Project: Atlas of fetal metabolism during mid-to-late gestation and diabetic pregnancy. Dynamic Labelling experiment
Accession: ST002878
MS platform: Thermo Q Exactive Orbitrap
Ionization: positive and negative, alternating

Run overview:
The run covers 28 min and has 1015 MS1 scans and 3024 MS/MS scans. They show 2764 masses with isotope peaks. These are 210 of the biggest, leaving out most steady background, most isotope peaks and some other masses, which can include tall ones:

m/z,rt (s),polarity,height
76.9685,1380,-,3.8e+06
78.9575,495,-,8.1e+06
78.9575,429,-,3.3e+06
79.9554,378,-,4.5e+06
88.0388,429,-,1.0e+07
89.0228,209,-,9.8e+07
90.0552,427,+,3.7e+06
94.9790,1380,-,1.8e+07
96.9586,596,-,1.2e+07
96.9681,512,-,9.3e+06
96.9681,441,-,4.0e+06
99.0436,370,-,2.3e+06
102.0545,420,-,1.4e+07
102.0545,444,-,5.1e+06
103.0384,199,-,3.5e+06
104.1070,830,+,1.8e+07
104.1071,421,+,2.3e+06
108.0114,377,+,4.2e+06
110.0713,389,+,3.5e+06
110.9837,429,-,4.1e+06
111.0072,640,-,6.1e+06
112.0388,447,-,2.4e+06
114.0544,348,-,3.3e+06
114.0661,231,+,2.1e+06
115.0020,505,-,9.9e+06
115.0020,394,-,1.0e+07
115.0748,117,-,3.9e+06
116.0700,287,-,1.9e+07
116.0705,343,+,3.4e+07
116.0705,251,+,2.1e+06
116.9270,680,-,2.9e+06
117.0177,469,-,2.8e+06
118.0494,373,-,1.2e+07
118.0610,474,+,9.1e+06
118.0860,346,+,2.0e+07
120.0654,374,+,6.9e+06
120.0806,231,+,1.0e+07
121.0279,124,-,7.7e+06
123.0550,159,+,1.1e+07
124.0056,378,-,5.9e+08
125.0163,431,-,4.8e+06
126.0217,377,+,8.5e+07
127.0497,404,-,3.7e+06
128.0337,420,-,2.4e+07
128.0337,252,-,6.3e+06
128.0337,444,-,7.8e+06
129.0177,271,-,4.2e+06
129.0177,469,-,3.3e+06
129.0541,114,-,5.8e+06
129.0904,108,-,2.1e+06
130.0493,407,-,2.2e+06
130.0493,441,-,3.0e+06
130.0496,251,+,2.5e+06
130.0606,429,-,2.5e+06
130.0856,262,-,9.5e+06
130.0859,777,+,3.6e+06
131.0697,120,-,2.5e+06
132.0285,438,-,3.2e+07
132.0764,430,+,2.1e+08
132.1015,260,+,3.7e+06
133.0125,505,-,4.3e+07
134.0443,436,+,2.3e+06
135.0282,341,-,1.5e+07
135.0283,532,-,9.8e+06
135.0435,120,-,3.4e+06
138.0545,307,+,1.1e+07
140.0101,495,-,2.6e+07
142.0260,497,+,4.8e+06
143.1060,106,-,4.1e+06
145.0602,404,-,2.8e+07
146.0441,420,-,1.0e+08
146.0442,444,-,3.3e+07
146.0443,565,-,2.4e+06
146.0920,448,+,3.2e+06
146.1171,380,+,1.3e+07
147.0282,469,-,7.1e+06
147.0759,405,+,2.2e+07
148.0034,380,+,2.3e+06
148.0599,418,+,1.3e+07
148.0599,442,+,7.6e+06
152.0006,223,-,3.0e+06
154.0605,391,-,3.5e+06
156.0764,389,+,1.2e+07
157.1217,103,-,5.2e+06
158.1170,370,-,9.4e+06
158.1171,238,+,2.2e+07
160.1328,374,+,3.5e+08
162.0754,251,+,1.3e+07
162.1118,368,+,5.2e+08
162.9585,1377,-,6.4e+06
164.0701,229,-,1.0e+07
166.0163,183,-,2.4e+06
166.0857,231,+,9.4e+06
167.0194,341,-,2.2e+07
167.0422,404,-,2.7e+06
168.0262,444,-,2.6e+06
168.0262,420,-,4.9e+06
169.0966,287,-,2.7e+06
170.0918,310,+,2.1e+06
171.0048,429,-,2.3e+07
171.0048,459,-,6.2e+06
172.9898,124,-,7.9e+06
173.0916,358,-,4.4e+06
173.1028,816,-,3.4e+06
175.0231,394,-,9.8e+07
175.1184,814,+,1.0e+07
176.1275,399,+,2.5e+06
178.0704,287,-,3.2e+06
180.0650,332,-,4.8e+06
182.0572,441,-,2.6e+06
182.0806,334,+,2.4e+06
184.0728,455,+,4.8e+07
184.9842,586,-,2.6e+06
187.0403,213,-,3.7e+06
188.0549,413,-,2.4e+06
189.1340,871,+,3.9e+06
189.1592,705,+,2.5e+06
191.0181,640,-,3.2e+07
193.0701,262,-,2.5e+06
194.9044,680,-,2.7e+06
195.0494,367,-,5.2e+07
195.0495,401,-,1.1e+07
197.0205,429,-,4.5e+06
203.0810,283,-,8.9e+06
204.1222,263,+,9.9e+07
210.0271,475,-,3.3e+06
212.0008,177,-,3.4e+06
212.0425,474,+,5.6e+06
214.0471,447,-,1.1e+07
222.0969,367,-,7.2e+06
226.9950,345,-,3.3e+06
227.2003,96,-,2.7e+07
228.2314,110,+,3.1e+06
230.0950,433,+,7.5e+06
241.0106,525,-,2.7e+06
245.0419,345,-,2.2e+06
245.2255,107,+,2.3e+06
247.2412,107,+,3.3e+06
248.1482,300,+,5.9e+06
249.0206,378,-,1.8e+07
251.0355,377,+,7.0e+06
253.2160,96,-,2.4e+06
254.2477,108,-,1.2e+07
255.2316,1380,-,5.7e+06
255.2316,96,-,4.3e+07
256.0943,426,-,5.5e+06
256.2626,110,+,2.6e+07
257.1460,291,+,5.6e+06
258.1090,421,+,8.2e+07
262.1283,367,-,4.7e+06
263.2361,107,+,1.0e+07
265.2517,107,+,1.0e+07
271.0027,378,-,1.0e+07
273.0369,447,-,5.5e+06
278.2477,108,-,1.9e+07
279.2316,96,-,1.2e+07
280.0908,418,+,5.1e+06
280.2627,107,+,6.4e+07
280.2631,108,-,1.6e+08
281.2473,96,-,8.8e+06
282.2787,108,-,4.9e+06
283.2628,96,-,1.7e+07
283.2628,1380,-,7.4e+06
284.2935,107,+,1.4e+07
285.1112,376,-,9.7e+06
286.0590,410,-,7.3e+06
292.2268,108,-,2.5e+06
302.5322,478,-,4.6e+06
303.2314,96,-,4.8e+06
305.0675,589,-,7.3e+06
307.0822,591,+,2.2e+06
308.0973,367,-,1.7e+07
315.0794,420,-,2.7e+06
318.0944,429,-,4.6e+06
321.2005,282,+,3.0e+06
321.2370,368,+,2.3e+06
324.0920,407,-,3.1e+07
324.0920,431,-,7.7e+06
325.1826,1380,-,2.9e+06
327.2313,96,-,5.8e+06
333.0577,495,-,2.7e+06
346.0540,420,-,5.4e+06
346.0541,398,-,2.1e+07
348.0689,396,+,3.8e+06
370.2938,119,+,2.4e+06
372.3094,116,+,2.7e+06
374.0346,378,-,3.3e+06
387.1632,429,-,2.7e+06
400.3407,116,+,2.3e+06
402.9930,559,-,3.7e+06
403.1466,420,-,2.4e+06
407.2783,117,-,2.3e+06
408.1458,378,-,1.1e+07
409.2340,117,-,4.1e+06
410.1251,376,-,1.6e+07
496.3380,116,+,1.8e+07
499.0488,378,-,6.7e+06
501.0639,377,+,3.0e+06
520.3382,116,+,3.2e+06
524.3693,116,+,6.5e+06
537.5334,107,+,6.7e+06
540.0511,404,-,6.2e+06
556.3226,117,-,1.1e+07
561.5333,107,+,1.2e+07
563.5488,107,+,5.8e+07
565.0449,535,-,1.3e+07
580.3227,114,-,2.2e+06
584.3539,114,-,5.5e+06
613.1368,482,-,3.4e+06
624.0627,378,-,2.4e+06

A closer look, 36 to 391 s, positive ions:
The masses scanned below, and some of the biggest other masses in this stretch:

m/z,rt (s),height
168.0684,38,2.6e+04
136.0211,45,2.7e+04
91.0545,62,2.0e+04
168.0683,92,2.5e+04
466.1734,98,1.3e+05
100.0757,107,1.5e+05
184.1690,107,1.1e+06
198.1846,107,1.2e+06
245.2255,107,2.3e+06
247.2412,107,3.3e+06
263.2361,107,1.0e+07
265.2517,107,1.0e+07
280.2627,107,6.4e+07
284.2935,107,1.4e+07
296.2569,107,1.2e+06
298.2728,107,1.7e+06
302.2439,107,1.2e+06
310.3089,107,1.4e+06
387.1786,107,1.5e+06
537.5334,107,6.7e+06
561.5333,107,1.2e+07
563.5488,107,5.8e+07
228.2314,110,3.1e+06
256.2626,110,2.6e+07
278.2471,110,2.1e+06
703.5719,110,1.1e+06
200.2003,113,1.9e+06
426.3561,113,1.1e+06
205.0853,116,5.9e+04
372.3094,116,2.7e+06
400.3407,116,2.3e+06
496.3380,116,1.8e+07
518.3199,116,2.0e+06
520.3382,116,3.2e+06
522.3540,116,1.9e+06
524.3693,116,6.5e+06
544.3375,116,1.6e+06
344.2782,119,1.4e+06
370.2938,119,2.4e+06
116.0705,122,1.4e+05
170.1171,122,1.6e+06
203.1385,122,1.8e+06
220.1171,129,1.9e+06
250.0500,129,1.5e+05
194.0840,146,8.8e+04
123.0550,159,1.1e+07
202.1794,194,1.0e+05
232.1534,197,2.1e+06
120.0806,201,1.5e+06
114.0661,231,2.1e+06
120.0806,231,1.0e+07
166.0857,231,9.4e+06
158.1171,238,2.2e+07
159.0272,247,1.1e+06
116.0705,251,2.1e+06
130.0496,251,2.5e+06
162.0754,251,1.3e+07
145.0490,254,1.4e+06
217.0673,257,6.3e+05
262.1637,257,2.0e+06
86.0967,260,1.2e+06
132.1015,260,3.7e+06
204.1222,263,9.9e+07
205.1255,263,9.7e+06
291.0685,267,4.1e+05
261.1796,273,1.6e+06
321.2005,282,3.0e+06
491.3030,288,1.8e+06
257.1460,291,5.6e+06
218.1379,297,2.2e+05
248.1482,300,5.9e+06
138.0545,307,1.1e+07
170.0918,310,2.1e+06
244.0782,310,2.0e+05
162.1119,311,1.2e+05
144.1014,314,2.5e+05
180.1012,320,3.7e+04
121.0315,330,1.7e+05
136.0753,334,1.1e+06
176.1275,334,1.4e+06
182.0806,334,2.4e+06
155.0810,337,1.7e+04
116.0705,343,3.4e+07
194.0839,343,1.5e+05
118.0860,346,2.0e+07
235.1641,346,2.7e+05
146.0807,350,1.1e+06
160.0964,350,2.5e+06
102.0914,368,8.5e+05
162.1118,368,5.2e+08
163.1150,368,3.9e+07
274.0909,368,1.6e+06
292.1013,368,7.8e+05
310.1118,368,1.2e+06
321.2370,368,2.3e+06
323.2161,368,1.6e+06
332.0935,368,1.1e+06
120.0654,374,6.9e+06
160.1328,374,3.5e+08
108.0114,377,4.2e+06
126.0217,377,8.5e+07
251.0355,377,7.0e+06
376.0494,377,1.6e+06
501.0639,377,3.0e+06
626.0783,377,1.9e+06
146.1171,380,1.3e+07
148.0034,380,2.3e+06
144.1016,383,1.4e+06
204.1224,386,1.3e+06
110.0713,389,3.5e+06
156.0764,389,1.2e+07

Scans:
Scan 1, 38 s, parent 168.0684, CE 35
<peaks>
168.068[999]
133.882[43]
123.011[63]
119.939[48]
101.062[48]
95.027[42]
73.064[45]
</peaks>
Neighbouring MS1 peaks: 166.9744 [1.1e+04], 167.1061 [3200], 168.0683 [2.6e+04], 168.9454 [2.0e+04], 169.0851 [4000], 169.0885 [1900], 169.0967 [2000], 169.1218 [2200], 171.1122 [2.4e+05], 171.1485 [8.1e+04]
Ion formula probably C5H14NO3S+. A better scan would help confirm this.

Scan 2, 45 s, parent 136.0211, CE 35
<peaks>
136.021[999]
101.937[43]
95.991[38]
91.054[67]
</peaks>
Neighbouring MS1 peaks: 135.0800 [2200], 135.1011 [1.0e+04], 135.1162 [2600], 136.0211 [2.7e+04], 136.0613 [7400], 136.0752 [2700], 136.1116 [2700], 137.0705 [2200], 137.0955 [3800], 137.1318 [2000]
Ion formula probably C7H6NS+.

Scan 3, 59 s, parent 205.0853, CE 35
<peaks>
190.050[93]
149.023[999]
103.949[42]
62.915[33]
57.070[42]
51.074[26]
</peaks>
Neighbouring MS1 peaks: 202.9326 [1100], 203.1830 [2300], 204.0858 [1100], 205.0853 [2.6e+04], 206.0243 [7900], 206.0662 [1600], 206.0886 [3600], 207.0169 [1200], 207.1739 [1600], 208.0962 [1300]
Ion formula C12H13O3+; adduct and structure open. Confidence 1.00.
Peak assignments:
m/z 57.070 C4H9+ (loss of C8H4O3)
m/z 149.023 C8H5O3+ (loss of C4H8)
Candidates for C12H14O4 [M+H-H2O]+, with the chance of each:
Diethyl phthalate, CCOC(=O)c1ccccc1C(=O)OCC: 0.29
Monobutyl phthalate, CCCCOC(=O)c1ccccc1C(=O)O: 0.08
not listed: 0.63

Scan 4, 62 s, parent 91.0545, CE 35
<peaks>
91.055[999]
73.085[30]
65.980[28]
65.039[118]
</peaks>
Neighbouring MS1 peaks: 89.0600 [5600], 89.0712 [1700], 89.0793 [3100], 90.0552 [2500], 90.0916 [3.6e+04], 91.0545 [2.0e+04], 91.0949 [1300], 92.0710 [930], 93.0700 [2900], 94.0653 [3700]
Ion formula probably C7H7+. A better scan would help confirm this. Confidence 0.82.
Peak assignments:
m/z 65.039 C5H5+ (loss of C2H2)
m/z 91.055 C7H7+ (precursor)

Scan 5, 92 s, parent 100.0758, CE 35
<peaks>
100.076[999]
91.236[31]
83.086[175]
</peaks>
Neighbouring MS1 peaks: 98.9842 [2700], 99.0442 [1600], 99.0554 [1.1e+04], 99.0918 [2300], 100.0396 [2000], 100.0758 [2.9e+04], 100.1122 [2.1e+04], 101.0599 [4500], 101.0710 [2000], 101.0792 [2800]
Ion formula probably C5H10NO+. A better scan would help confirm this.

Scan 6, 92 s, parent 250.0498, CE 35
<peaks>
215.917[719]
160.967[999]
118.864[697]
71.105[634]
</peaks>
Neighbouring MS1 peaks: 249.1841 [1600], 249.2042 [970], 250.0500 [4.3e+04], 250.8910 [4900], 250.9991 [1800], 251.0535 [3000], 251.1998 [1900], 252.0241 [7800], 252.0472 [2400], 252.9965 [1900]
Likely inorganic or metal-containing ion. Confidence 0.65.

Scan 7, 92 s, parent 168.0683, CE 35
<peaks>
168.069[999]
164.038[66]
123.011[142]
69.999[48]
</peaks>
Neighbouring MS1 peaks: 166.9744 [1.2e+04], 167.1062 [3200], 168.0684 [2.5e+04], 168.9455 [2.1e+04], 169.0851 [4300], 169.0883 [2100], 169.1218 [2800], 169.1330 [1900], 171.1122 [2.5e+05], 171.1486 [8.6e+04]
Ion formula probably C5H14NO3S+. Confidence 0.52.
Peak assignments:
m/z 123.011 C3H7O3S+ (loss of C2H7N)
m/z 168.069 C5H14NO3S+ (precursor)

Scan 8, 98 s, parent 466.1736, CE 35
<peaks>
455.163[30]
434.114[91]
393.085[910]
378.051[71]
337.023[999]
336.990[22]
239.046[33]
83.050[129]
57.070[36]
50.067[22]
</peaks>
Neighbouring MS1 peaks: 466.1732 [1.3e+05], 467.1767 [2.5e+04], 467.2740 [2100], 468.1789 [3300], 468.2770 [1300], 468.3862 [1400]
Ion formula probably C19H34NO8P2+. This ion alone may not settle the call. Confidence 0.69.
Peak assignments:
m/z 83.050 C5H7O+
m/z 337.023 C11H15O8P2+ (loss of C8H19N)
m/z 393.085 C15H23O8P2+ (loss of C4H11N)

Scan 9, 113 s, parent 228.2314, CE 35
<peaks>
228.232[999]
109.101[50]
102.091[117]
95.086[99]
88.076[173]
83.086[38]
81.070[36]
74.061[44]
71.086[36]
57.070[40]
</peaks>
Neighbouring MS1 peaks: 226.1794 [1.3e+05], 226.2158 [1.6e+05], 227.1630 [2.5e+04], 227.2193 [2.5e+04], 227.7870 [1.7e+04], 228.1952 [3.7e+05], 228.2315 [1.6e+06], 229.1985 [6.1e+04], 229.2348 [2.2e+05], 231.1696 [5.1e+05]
[M+H]+ of C14H29NO; probably Tetradecanamide, CCCCCCCCCCCCCC(N)=O or a near isomer. Confidence 0.90. Likely class: Fatty Acyls.
Peak assignments:
m/z 57.070 C4H9+ (loss of C10H21NO)
m/z 71.086 C5H11+ (loss of C9H19NO)
m/z 74.061 C3H8NO+ (loss of C11H22)
m/z 81.070 C6H9+
m/z 83.086 C6H11+ (loss of C8H19NO)
m/z 88.076 C4H10NO+ (loss of C10H20)
m/z 95.086 C7H11+
m/z 102.091 C5H12NO+ (loss of C9H18)
m/z 109.101 C8H13+
m/z 228.232 C14H30NO+ (precursor)

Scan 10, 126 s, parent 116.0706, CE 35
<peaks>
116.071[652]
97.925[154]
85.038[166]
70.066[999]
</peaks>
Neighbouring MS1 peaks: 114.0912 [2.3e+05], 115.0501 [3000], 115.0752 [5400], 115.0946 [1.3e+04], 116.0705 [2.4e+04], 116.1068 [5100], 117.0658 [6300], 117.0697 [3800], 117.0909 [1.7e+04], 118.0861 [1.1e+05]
Likely formula C5H9NO2 ([M+H]+, ion C5H10NO2+). Confidence 0.77. Likely class: Carboxylic acids and derivatives.
Peak assignments:
m/z 70.066 C4H8N+ (loss of CH2O2)
m/z 116.071 C5H10NO2+ (precursor)
Candidates for C5H9NO2 [M+H]+, with the chance of each:
Proline, O=C(O)C1CCCN1: 0.32
Allylglycine, C=CCC(N)C(=O)O: 0.03
not listed: 0.65

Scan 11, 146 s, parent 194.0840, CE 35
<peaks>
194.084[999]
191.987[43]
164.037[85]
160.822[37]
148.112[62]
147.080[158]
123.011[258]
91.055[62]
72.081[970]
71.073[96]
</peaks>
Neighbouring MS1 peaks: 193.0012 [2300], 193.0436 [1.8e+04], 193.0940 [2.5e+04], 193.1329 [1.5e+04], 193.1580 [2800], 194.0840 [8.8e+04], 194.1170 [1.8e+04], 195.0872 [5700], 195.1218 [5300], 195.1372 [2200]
Ion formula probably C7H16NO3S+. Confidence 0.77.
Peak assignments:
m/z 72.081 C4H10N+ (loss of C3H6O3S)
m/z 91.055 C7H7+
m/z 123.011 C3H7O3S+ (loss of C4H9N)
m/z 164.037 C5H10NO3S+ (loss of C2H6)
m/z 194.084 C7H16NO3S+ (precursor)

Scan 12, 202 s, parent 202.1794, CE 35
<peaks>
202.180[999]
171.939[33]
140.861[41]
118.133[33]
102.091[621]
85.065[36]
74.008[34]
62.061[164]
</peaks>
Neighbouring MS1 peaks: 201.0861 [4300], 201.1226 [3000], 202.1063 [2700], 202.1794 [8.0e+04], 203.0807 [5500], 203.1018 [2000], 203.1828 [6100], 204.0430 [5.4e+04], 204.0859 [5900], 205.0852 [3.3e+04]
Tentatively 4-Hydroxy-1-(2-hydroxyethyl)-2,2,6,6-tetramethylpiperidine, CC1(C)CC(O)CC(C)(C)N1CCO or a related isomer (C11H23NO2, [M+H]+). Confidence 0.52. Likely class: Piperidines.
Peak assignments:
m/z 62.061 C2H8NO+ (loss of C9H16O)
m/z 85.065 C5H9O+ (loss of C6H15NO)
m/z 102.091 C5H12NO+ (loss of C6H12O)
m/z 202.180 C11H24NO2+ (precursor)
Candidates for C11H23NO2 [M+H]+, with the chance of each:
4-Hydroxy-1-(2-hydroxyethyl)-2,2,6,6-tetramethylpiperidine, CC1(C)CC(O)CC(C)(C)N1CCO: 0.39
1-(2-hydroxyethyl)-2,2,5,6-tetramethylpiperidin-4-ol, CC1C(O)CC(C)(C)N(CCO)C1C: 0.04
1-(2-hydroxyethyl)-2,2,5,5-tetramethylpiperidin-4-ol, CC1(C)CN(CCO)C(C)(C)CC1O: 0.04
not listed: 0.53

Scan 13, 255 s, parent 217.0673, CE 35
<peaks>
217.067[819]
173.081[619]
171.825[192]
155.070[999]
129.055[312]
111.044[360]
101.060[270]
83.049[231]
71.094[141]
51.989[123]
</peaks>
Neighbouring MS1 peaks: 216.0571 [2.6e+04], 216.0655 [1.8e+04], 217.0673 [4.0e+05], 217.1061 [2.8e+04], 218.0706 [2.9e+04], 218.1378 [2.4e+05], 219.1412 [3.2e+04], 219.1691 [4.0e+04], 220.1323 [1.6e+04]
Ion formula probably C7H14NaO6+. This spectrum alone may not be enough to confirm it.

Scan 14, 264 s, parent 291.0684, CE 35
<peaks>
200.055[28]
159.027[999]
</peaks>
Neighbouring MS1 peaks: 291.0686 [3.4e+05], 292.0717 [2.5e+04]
Ion formula probably C10H12N4NaO5+. Confidence 0.51.
Peak assignments:
m/z 159.027 C5H4N4NaO+ (loss of C5H8O4)
Candidates for C10H12N4O5 [M+Na]+, with the chance of each:
Inosine, O=c1nc[nH]c2c1ncn2C1OC(CO)C(O)C1O: 0.38
not listed: 0.62

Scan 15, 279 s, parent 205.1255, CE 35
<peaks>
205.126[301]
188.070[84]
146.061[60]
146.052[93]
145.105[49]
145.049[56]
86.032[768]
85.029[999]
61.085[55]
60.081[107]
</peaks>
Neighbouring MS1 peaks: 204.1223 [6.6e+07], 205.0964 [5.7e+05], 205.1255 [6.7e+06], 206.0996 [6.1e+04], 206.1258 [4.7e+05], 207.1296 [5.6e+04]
Ion formula C9H18NO4+; adduct and structure open. Confidence 0.98. Likely class: Carboxylic acids and derivatives. What was isolated is the M+1 isotope of that ion.

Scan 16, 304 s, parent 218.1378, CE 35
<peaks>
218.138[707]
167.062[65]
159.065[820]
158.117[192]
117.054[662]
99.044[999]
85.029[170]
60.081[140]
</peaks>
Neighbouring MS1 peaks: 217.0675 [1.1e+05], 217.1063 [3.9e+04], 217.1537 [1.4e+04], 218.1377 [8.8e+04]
Likely formula C10H20NO4 ([M]+, ion C10H20NO4+). Confidence 0.81.
Peak assignments:
m/z 60.081 C3H10N+ (loss of C7H10O4)
m/z 85.029 C4H5O2+ (loss of C6H15NO2)
m/z 99.044 C5H7O2+ (loss of C5H13NO2)
m/z 117.054 C5H9O3+ (loss of C5H11NO)
m/z 158.117 C8H16NO2+ (loss of C2H4O2)
m/z 159.065 C7H11O4+ (loss of C3H9N)
m/z 218.138 C10H20NO4+ (precursor)

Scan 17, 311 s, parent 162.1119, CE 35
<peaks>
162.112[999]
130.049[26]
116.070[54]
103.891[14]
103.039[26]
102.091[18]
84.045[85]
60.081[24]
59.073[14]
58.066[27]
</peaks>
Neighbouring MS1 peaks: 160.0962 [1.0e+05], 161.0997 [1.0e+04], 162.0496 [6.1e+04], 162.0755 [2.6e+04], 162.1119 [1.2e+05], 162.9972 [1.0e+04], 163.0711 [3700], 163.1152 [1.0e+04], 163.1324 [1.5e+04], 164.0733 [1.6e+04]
Ion formula C7H16NO3+; adduct and structure open. Confidence 1.00. Likely class: Organonitrogen compounds.
Peak assignments:
m/z 58.066 C3H8N+ (loss of C4H8O3)
m/z 60.081 C3H10N+ (loss of C4H6O3)
m/z 84.045 C4H6NO+
m/z 102.091 C5H12NO+ (loss of C2H4O2)
m/z 103.039 C4H7O3+ (loss of C3H9N)
m/z 116.070 C5H10NO2+ (loss of C2H6O)
m/z 162.112 C7H16NO3+ (precursor)

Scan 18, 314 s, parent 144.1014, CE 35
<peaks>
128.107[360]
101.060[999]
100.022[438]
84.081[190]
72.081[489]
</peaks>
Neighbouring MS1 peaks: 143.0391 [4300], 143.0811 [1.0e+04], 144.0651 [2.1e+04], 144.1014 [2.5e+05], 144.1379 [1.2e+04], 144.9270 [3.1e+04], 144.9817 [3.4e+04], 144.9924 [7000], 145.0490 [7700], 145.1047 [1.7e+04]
Ion formula C7H14NO2+; adduct and structure open. Confidence 0.99.
Peak assignments:
m/z 72.081 C4H10N+ (loss of C3H4O2)
m/z 84.081 C5H10N+ (loss of C2H4O2)
m/z 101.060 C5H9O2+ (loss of C2H5N)

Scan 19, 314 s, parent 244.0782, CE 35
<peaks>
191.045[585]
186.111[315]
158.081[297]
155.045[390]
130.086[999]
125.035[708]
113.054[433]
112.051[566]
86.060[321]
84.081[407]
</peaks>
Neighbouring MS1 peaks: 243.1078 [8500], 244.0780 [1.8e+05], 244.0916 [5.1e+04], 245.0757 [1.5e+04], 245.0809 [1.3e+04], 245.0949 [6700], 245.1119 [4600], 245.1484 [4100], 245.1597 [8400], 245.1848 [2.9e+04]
Ion formula C8H15NNaO6+; adduct and structure open. This ion alone may not settle the call.

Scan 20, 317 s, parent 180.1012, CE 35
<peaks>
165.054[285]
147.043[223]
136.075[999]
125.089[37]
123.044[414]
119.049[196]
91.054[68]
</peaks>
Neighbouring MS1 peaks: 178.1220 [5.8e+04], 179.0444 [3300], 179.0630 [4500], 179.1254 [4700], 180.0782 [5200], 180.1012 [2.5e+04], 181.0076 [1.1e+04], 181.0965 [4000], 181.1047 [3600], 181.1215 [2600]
Ion formula C10H14NO2+; adduct and structure open. Confidence 1.00.
Peak assignments:
m/z 91.054 C7H7+ (loss of C3H7NO2)
m/z 119.049 C8H7O+ (loss of C2H7NO)
m/z 123.044 C7H7O2+ (loss of C3H7N)
m/z 136.075 C8H10NO+ (loss of C2H4O)

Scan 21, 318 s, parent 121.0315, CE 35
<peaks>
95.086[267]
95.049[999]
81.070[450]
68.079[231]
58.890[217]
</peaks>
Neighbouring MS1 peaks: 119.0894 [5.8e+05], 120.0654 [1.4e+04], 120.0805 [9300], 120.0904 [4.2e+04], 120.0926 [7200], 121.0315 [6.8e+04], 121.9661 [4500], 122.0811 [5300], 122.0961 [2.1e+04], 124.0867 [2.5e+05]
Not annotated.

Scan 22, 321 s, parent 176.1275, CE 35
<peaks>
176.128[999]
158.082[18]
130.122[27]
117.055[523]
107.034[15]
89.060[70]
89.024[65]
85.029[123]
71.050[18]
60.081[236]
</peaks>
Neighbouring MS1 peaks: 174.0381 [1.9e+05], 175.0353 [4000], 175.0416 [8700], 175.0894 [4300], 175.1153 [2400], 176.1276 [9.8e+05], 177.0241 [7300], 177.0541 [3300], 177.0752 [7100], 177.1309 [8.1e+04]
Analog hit: Carnitine | C[N+](C)(C)CC(O)CC(=O)O | [M]+ | delta +14.0157 | +CH2. That gives C8H18NO3+. The formula is firmer than the structure.
Peak assignments:
m/z 60.081 C3H10N+ (loss of C5H8O3)
m/z 71.050 C4H7O+ (loss of C4H11NO2)
m/z 85.029 C4H5O2+
m/z 117.055 C5H9O3+ (loss of C3H9N)
m/z 176.128 C8H18NO3+ (precursor)

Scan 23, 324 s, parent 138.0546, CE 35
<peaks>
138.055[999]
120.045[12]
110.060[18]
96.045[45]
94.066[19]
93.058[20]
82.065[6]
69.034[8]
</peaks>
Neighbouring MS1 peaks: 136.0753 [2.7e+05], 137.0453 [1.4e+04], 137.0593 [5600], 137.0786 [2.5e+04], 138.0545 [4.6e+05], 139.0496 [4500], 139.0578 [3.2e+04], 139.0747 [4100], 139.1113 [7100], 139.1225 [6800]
Ion formula C7H8NO2+; adduct and structure open. Possibly formed in the source. Confidence 1.00.
Peak assignments:
m/z 69.034 C4H5O+ (loss of C3H3NO)
m/z 82.065 C5H8N+ (loss of C2O2)
m/z 93.058 C6H7N+•
m/z 94.066 C6H8N+ (loss of CO2)
m/z 96.045 C5H6NO+ (loss of C2H2O)
m/z 110.060 C6H8NO+ (loss of CO)
m/z 120.045 C7H6NO+ (loss of H2O)
m/z 138.055 C7H8NO2+ (precursor)

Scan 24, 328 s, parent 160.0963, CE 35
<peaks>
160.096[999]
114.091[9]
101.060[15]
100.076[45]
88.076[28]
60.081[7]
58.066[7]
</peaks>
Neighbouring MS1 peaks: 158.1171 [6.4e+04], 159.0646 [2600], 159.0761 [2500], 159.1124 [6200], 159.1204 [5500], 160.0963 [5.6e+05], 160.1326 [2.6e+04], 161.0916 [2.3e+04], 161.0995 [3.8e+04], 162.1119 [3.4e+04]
Ion formula C7H14NO3+; adduct and structure open. Confidence 0.99.
Peak assignments:
m/z 58.066 C3H8N+ (loss of C4H6O3)
m/z 60.081 C3H10N+ (loss of C4H4O3)
m/z 88.076 C4H10NO+ (loss of C3H4O2)
m/z 100.076 C5H10NO+ (loss of C2H4O2)
m/z 101.060 C5H9O2+ (loss of C2H5NO)
m/z 114.091 C6H12NO+ (loss of CH2O2)
m/z 160.096 C7H14NO3+ (precursor)

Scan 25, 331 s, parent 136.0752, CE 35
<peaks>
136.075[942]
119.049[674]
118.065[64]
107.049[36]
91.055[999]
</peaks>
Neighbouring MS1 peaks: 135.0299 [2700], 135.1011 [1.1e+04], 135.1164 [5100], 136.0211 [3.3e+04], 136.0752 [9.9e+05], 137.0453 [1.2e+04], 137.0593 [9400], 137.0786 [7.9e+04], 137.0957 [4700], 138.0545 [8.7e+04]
Ion formula C8H10NO+; adduct and structure open. Confidence 1.00.
Peak assignments:
m/z 91.055 C7H7+ (loss of CH3NO)
m/z 118.065 C8H8N+ (loss of H2O)
m/z 119.049 C8H7O+ (loss of NH3)
m/z 136.075 C8H10NO+ (precursor)

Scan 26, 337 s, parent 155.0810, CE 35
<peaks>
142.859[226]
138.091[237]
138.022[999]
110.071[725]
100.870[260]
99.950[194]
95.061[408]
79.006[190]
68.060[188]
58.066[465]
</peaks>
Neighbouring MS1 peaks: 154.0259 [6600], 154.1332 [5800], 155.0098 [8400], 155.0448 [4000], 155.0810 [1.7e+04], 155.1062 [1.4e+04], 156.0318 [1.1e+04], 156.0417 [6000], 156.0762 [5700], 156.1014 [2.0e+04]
Ion formula C7H11N2O2+; adduct and structure open. This ion alone may not settle the call. Much of the strong signal is not assigned to this ion. The spectrum may be mixed.

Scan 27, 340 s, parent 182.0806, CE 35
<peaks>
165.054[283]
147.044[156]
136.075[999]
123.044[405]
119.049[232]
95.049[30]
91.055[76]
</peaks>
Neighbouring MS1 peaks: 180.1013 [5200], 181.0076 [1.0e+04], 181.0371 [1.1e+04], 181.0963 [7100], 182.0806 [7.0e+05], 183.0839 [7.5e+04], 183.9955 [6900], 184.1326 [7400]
Tyrosine, NC(Cc1ccc(O)cc1)C(=O)O; C9H11NO3, [M+H]+. No standard was run. Confidence 0.92. Likely class: Carboxylic acids and derivatives.
Peak assignments:
m/z 91.055 C7H7+ benzyl/tropylium
m/z 119.049 C8H7O+ (loss of CH5NO2)
m/z 123.044 C7H7O2+ (loss of C2H5NO)
m/z 136.075 C8H10NO+ tyrosine immonium
m/z 147.044 C9H7O2+ (loss of H2O + NH3)
m/z 165.054 C9H9O3+ (loss of NH3)
Candidates for C9H11NO3 [M+H]+, with the chance of each:
Tyrosine, NC(Cc1ccc(O)cc1)C(=O)O: 0.92
not listed: 0.08

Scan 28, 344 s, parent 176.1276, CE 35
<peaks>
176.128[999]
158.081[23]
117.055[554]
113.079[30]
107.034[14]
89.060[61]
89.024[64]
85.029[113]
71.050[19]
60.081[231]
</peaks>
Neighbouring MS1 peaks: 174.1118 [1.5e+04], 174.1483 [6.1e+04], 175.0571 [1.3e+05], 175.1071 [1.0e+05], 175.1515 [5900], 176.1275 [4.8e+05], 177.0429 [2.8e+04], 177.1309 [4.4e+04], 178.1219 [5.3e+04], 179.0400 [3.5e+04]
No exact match. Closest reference: Carnitine, C[N+](C)(C)CC(O)CC(=O)O ([M]+ 162.1125), shifted by +14.0157 (+CH2). Ion formula C8H18NO3+. Treat the relationship as a lead only.
Peak assignments:
m/z 60.081 C3H10N+ (loss of C5H8O3)
m/z 71.050 C4H7O+ (loss of C4H11NO2)
m/z 85.029 C4H5O2+
m/z 117.055 C5H9O3+ (loss of C3H9N)
m/z 176.128 C8H18NO3+ (precursor)

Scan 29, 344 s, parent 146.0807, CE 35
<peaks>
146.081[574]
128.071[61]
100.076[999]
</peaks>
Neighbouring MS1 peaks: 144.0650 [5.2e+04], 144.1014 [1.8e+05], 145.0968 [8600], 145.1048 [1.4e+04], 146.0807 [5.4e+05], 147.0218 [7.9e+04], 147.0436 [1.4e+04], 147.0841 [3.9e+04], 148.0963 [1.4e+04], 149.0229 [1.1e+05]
Likely formula C6H11NO3 ([M+H]+, ion C6H12NO3+). Confidence 0.75. Likely class: Carboxylic acids and derivatives.
Peak assignments:
m/z 100.076 C5H10NO+ (loss of CH2O2)
m/z 128.071 C6H10NO2+ (loss of H2O)
m/z 146.081 C6H12NO3+ (precursor)
Candidates for C6H11NO3 [M+H]+, with the chance of each:
O=C(O)C1CCC(O)CN1: 0.10
N-(2-Carboxymethyl)-morpholine, O=C(O)CN1CCOCC1: 0.06
not listed: 0.84

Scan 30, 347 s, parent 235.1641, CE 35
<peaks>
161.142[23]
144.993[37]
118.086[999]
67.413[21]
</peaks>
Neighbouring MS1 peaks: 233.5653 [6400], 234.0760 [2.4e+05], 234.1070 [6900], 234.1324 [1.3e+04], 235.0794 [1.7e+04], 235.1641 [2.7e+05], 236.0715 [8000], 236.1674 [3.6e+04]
Ion formula probably C10H23N2O4+. Confidence 0.81.
Peak assignments:
m/z 118.086 C5H12NO2+ (loss of C5H11NO2)

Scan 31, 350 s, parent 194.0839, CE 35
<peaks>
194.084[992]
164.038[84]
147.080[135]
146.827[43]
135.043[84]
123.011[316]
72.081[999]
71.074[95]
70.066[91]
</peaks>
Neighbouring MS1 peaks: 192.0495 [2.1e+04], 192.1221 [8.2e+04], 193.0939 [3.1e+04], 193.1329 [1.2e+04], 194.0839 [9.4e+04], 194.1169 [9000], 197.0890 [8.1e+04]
Ion formula probably C7H16NO3S+. Confidence 0.77.
Peak assignments:
m/z 70.066 C4H8N+ (loss of C3H8O3S)
m/z 72.081 C4H10N+ (loss of C3H6O3S)
m/z 123.011 C3H7O3S+ (loss of C4H9N)
m/z 164.038 C5H10NO3S+ (loss of C2H6)
m/z 194.084 C7H16NO3S+ (precursor)

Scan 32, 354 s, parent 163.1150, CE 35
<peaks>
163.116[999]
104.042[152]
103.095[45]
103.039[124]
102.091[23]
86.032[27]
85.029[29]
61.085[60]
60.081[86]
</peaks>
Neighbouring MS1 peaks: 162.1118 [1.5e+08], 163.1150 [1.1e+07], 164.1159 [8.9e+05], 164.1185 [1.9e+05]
Ion formula C7H16NO3+; adduct and structure open. What was isolated is the M+1 isotope of that ion.

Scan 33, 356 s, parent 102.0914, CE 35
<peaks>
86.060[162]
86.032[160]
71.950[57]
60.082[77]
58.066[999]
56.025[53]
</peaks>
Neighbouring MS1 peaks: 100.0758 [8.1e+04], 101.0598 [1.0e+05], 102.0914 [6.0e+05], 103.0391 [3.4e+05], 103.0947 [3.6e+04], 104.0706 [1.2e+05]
Ion formula C5H12NO+; adduct and structure open. Confidence 0.99.
Peak assignments:
m/z 58.066 C3H8N+ (loss of C2H4O)
m/z 60.082 C3H10N+ (loss of C2H2O)
m/z 86.060 C4H8NO+ (loss of CH4)

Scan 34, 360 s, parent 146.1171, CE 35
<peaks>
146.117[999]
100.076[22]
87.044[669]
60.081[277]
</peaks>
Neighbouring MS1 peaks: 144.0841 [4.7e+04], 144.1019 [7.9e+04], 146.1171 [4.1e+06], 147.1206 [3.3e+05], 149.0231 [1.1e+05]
Ion formula C7H16NO2+; adduct and structure open. Confidence 1.00.
Peak assignments:
m/z 60.081 C3H10N+ (loss of C4H6O2)
m/z 87.044 C4H7O2+ (loss of C3H9N)
m/z 146.117 C7H16NO2+ (precursor)

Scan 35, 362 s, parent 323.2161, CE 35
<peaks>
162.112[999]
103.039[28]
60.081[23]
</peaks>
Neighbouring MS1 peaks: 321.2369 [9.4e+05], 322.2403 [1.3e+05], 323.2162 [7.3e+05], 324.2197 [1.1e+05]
Ion formula C14H31N2O6+; adduct and structure open. Confidence 1.00.
Peak assignments:
m/z 162.112 C7H16NO3+ (loss of C7H15NO3)

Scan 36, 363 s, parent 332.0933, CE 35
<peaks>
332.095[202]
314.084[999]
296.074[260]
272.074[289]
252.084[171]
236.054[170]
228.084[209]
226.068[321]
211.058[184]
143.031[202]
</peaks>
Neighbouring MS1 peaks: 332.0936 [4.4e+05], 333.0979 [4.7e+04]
Tentatively CC(=O)NC1CC(O)(C(=O)O)OC(C(O)C(O)CO)C1O or a related isomer (C11H19NO9, [M+Na]+). Confidence 0.52. Likely class: Organooxygen compounds.
Peak assignments:
m/z 143.031 C4H8NaO4+ (loss of C7H11NO5)
m/z 211.058 C8H12NaO5+ (loss of C3H7NO4)
m/z 226.068 C8H13NNaO5+ (loss of C3H6O4)
m/z 228.084 C8H15NNaO5+ (loss of C3H4O4)
m/z 252.084 C10H15NNaO5+ (loss of CH4O4)
m/z 272.074 C9H15NNaO7+ (loss of C2H4O2)
m/z 314.084 C11H17NNaO8+ (loss of H2O)
m/z 332.095 C11H19NNaO9+ (precursor)

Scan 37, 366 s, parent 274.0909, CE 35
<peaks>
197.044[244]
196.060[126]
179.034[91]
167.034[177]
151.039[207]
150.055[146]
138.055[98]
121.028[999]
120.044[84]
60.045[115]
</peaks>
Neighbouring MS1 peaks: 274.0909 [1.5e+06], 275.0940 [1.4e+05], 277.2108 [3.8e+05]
Likely formula C11H19NO9 ([M+H-2H2O]+, ion C11H16NO7+). Confidence 0.91. Likely class: Organooxygen compounds.
Peak assignments:
m/z 60.045 C2H6NO+
m/z 120.044 C7H6NO+ (loss of C4H10O6)
m/z 121.028 C7H5O2+ (loss of C4H11NO5)
m/z 138.055 C7H8NO2+ (loss of C4H8O5)
m/z 150.055 C8H8NO2+ (loss of C3H8O5)
m/z 151.039 C8H7O3+ (loss of C3H9NO4)
m/z 167.034 C8H7O4+ (loss of C3H9NO3)
m/z 179.034 C9H7O4+
m/z 196.060 C9H10NO4+ (loss of C2H6O3)
m/z 197.044 C9H9O5+ (loss of C2H7NO2)

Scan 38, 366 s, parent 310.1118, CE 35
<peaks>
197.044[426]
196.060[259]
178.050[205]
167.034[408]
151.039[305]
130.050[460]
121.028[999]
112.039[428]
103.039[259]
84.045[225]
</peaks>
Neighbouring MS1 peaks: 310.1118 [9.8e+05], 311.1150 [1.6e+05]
Comes out with scan 36, and together they fit one molecule, C11H19NO9, as [M+Na]+ there and [M+H]+ here. That would make the ion C11H20NO9+.
Peak assignments:
m/z 84.045 C4H6NO+
m/z 103.039 C4H7O3+
m/z 112.039 C5H6NO2+ (loss of C6H14O7)
m/z 121.028 C7H5O2+
m/z 130.050 C5H8NO3+ (loss of C6H12O6)
m/z 151.039 C8H7O3+
m/z 167.034 C8H7O4+
m/z 178.050 C9H8NO3+
m/z 196.060 C9H10NO4+
m/z 197.044 C9H9O5+

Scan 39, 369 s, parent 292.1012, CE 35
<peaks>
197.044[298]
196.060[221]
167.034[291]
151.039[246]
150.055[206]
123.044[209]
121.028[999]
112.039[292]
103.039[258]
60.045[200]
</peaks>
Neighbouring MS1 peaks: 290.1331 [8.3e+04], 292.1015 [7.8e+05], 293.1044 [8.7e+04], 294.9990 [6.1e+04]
Comes out with scan 37, and the two masses fit one molecule, C11H19NO9, as [M+H-2H2O]+ there and [M+H-H2O]+ here. Neutral formula C11H19NO9 ([M+H-H2O]+); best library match N-acetylneuraminate, SMILES CC(=O)NC1C(O)CC(O)(C(=O)O)OC1C(O)C(O)CO. Belongs to Organic oxygen compounds / Organooxygen compounds.
Peak assignments:
m/z 60.045 C2H6NO+
m/z 103.039 C4H7O3+ (loss of C7H11NO5)
m/z 112.039 C5H6NO2+ (loss of C6H12O6)
m/z 121.028 C7H5O2+
m/z 123.044 C7H7O2+ (loss of C4H11NO6)
m/z 150.055 C8H8NO2+
m/z 151.039 C8H7O3+
m/z 167.034 C8H7O4+
m/z 196.060 C9H10NO4+
m/z 197.044 C9H9O5+

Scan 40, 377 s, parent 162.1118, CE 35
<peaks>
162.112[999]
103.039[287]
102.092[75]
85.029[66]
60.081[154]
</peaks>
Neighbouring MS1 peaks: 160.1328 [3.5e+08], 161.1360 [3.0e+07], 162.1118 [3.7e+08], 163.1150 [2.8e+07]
Ion formula C7H16NO3+; adduct and structure open. Confidence 1.00.
Peak assignments:
m/z 60.081 C3H10N+ (loss of C4H6O3)
m/z 85.029 C4H5O2+
m/z 102.092 C5H12NO+ (loss of C2H4O2)
m/z 103.039 C4H7O3+ (loss of C3H9N)
m/z 162.112 C7H16NO3+ (precursor)

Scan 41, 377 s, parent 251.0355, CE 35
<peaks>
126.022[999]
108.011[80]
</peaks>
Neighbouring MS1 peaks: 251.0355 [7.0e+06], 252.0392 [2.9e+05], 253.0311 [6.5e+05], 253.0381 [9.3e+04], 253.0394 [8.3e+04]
Ion formula C4H15N2O6S2+; adduct and structure open. Confidence 0.96.
Peak assignments:
m/z 108.011 C2H6NO2S+
m/z 126.022 C2H8NO3S+ (loss of C2H7NO3S)

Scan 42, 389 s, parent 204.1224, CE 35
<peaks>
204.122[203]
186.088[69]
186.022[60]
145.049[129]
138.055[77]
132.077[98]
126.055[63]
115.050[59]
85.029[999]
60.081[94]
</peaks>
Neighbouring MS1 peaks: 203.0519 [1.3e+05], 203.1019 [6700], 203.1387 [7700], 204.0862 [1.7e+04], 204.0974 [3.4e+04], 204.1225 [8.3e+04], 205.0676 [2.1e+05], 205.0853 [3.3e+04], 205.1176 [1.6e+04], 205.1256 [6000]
Tentatively Acetylcarnitine, CC(=O)OC(CC(=O)O)C[N+](C)(C)C or a related isomer (C9H18NO4, [M]+). Confidence 0.56.
Peak assignments:
m/z 60.081 C3H10N+ (loss of C6H8O4)
m/z 85.029 C4H5O2+ (loss of C5H13NO2)
m/z 126.055 C6H8NO2+
m/z 138.055 C7H8NO2+
m/z 145.049 C6H9O4+ (loss of C3H9N)
m/z 204.122 C9H18NO4+ (precursor)

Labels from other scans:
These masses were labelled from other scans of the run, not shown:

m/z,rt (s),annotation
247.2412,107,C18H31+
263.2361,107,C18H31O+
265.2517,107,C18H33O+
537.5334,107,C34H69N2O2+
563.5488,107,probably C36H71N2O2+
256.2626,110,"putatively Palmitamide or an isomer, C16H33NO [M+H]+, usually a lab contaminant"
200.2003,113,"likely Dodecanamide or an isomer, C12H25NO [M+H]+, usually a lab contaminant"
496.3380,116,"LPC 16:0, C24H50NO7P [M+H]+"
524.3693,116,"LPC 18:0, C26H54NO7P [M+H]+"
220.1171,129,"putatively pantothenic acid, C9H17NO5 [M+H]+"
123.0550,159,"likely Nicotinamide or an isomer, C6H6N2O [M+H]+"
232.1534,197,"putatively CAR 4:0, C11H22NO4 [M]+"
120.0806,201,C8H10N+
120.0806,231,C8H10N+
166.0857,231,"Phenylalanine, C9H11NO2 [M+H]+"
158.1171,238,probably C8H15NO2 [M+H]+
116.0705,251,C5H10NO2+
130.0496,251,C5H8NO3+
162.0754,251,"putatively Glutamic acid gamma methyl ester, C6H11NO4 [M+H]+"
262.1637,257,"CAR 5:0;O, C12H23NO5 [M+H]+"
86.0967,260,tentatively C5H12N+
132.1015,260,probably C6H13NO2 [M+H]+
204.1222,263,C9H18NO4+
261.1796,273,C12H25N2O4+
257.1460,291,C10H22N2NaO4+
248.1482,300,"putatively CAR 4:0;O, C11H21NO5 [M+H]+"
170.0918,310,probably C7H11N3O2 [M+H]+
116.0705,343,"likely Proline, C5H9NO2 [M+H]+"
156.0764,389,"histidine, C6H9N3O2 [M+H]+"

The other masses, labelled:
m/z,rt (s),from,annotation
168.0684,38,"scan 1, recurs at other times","tentatively C5H14NO3S+ (perhaps background, or a peak's tail)"
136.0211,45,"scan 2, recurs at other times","tentatively C7H6NS+ (perhaps background, or a peak's tail)"
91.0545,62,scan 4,tentatively C7H7+
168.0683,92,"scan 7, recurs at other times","tentatively C5H14NO3S+ (perhaps background, or a peak's tail)"
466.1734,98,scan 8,tentatively C19H34NO8P2+
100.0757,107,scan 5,tentatively C5H10NO+
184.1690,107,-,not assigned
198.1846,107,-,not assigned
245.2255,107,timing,probably [M+H-H2O]+ of the molecule that gives 263.2361 (C18H30O)
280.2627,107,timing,probably [M+NH4]+ of the molecule that gives 263.2361 (C18H30O)
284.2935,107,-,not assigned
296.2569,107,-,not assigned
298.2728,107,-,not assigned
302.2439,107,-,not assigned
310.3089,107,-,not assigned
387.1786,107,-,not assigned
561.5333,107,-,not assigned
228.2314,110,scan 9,"likely Tetradecanamide or an isomer, C14H29NO [M+H]+, usually a lab contaminant"
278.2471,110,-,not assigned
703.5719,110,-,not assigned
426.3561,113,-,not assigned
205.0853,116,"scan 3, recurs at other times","C12H13O3+ (perhaps background, or a peak's tail)"
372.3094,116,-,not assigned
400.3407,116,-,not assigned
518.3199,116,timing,probably [M+Na]+ of the molecule that gives 496.3380 (LPC 16:0)
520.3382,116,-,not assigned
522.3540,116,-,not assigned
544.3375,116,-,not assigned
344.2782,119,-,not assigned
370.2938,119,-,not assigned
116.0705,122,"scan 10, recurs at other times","probably C5H9NO2 [M+H]+ (perhaps background, or a peak's tail)"
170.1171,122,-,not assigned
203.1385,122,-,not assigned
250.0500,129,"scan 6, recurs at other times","probably an inorganic or metal-containing ion (perhaps background, or a peak's tail)"
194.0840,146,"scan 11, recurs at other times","tentatively C7H16NO3S+ (perhaps background, or a peak's tail)"
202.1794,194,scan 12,"tentatively 4-Hydroxy-1-(2-hydroxyethyl)-2,2,6,6-tetramethylpiperidine or an isomer, C11H23NO2 [M+H]+, usually a lab contaminant"
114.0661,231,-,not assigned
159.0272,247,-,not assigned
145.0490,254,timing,probably [M+H-NH3]+ of the molecule that gives 162.0754 (putatively Glutamic acid gamma methyl ester)
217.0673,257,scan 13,tentatively C7H14NaO6+
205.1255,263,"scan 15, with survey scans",probably an isotope peak of 204.1222
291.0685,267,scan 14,tentatively C10H12N4NaO5+
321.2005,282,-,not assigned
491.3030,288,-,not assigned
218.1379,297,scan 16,probably C10H20NO4 [M]+
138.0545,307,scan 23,C7H8NO2+
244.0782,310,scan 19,probably C8H15NNaO6+
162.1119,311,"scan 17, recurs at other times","C7H16NO3+ (perhaps background, or a peak's tail)"
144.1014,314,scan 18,C7H14NO2+
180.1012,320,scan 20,C10H14NO2+
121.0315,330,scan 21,not assigned
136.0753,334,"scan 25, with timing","C8H10NO+, probably an in-source fragment of the molecule that gives 182.0806 (Tyrosine)"
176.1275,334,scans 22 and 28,C8H18NO3+
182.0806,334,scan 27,"Tyrosine, C9H11NO3 [M+H]+"
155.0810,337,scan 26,probably C7H11N2O2+ (the spectrum may be mixed)
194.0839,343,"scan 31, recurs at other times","tentatively C7H16NO3S+ (perhaps background, or a peak's tail)"
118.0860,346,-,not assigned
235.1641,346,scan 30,tentatively C10H23N2O4+
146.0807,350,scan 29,probably C6H11NO3 [M+H]+
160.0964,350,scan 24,C7H14NO3+
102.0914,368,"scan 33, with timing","C5H12NO+, probably an in-source fragment of the molecule that gives 162.1118 (C7H16NO3+)"
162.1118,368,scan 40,C7H16NO3+
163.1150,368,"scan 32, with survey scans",probably an isotope peak of 162.1118
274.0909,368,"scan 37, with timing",probably [M+H-2H2O]+ of the molecule that gives 292.1013 (putatively N-acetylneuraminate)
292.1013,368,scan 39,"putatively N-acetylneuraminate, C11H19NO9 [M+H-H2O]+"
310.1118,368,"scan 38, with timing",probably [M+H]+ of the molecule that gives 292.1013 (putatively N-acetylneuraminate)
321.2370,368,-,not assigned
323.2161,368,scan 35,C14H31N2O6+
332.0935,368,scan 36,"tentatively CC(=O)NC1CC(O)(C(=O)O)OC(C(O)C(O)CO)C1O or an isomer, C11H19NO9 [M+Na]+"
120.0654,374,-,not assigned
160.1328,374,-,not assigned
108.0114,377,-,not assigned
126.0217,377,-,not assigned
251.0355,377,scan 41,C4H15N2O6S2+
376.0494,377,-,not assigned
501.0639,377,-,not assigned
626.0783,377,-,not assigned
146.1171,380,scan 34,C7H16NO2+
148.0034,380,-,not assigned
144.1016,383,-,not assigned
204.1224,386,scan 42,"tentatively Acetylcarnitine or an isomer, C9H18NO4 [M]+"
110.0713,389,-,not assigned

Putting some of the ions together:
- At 107 s, 3 masses probably come from one molecule, C18H30O: 263.2361 [M+H]+, 280.2627 [M+NH4]+ and 245.2255 [M+H-H2O]+.
- At 116 s, 2 masses probably come from one molecule, LPC 16:0 (C24H50NO7P): 496.3380 [M+H]+ and 518.3199 [M+Na]+.
- At 251 s, 2 masses probably come from one molecule, putatively Glutamic acid gamma methyl ester (C6H11NO4): 162.0754 [M+H]+ and 145.0490 [M+H-NH3]+.
- At 334 s, 2 masses probably come from one molecule, Tyrosine (C9H11NO3): 182.0806 [M+H]+ and 136.0753 fragment.
- At 368 s, 3 masses probably come from one molecule, putatively N-acetylneuraminate (C11H19NO9): 292.1013 [M+H-H2O]+, 310.1118 [M+H]+ and 274.0909 [M+H-2H2O]+.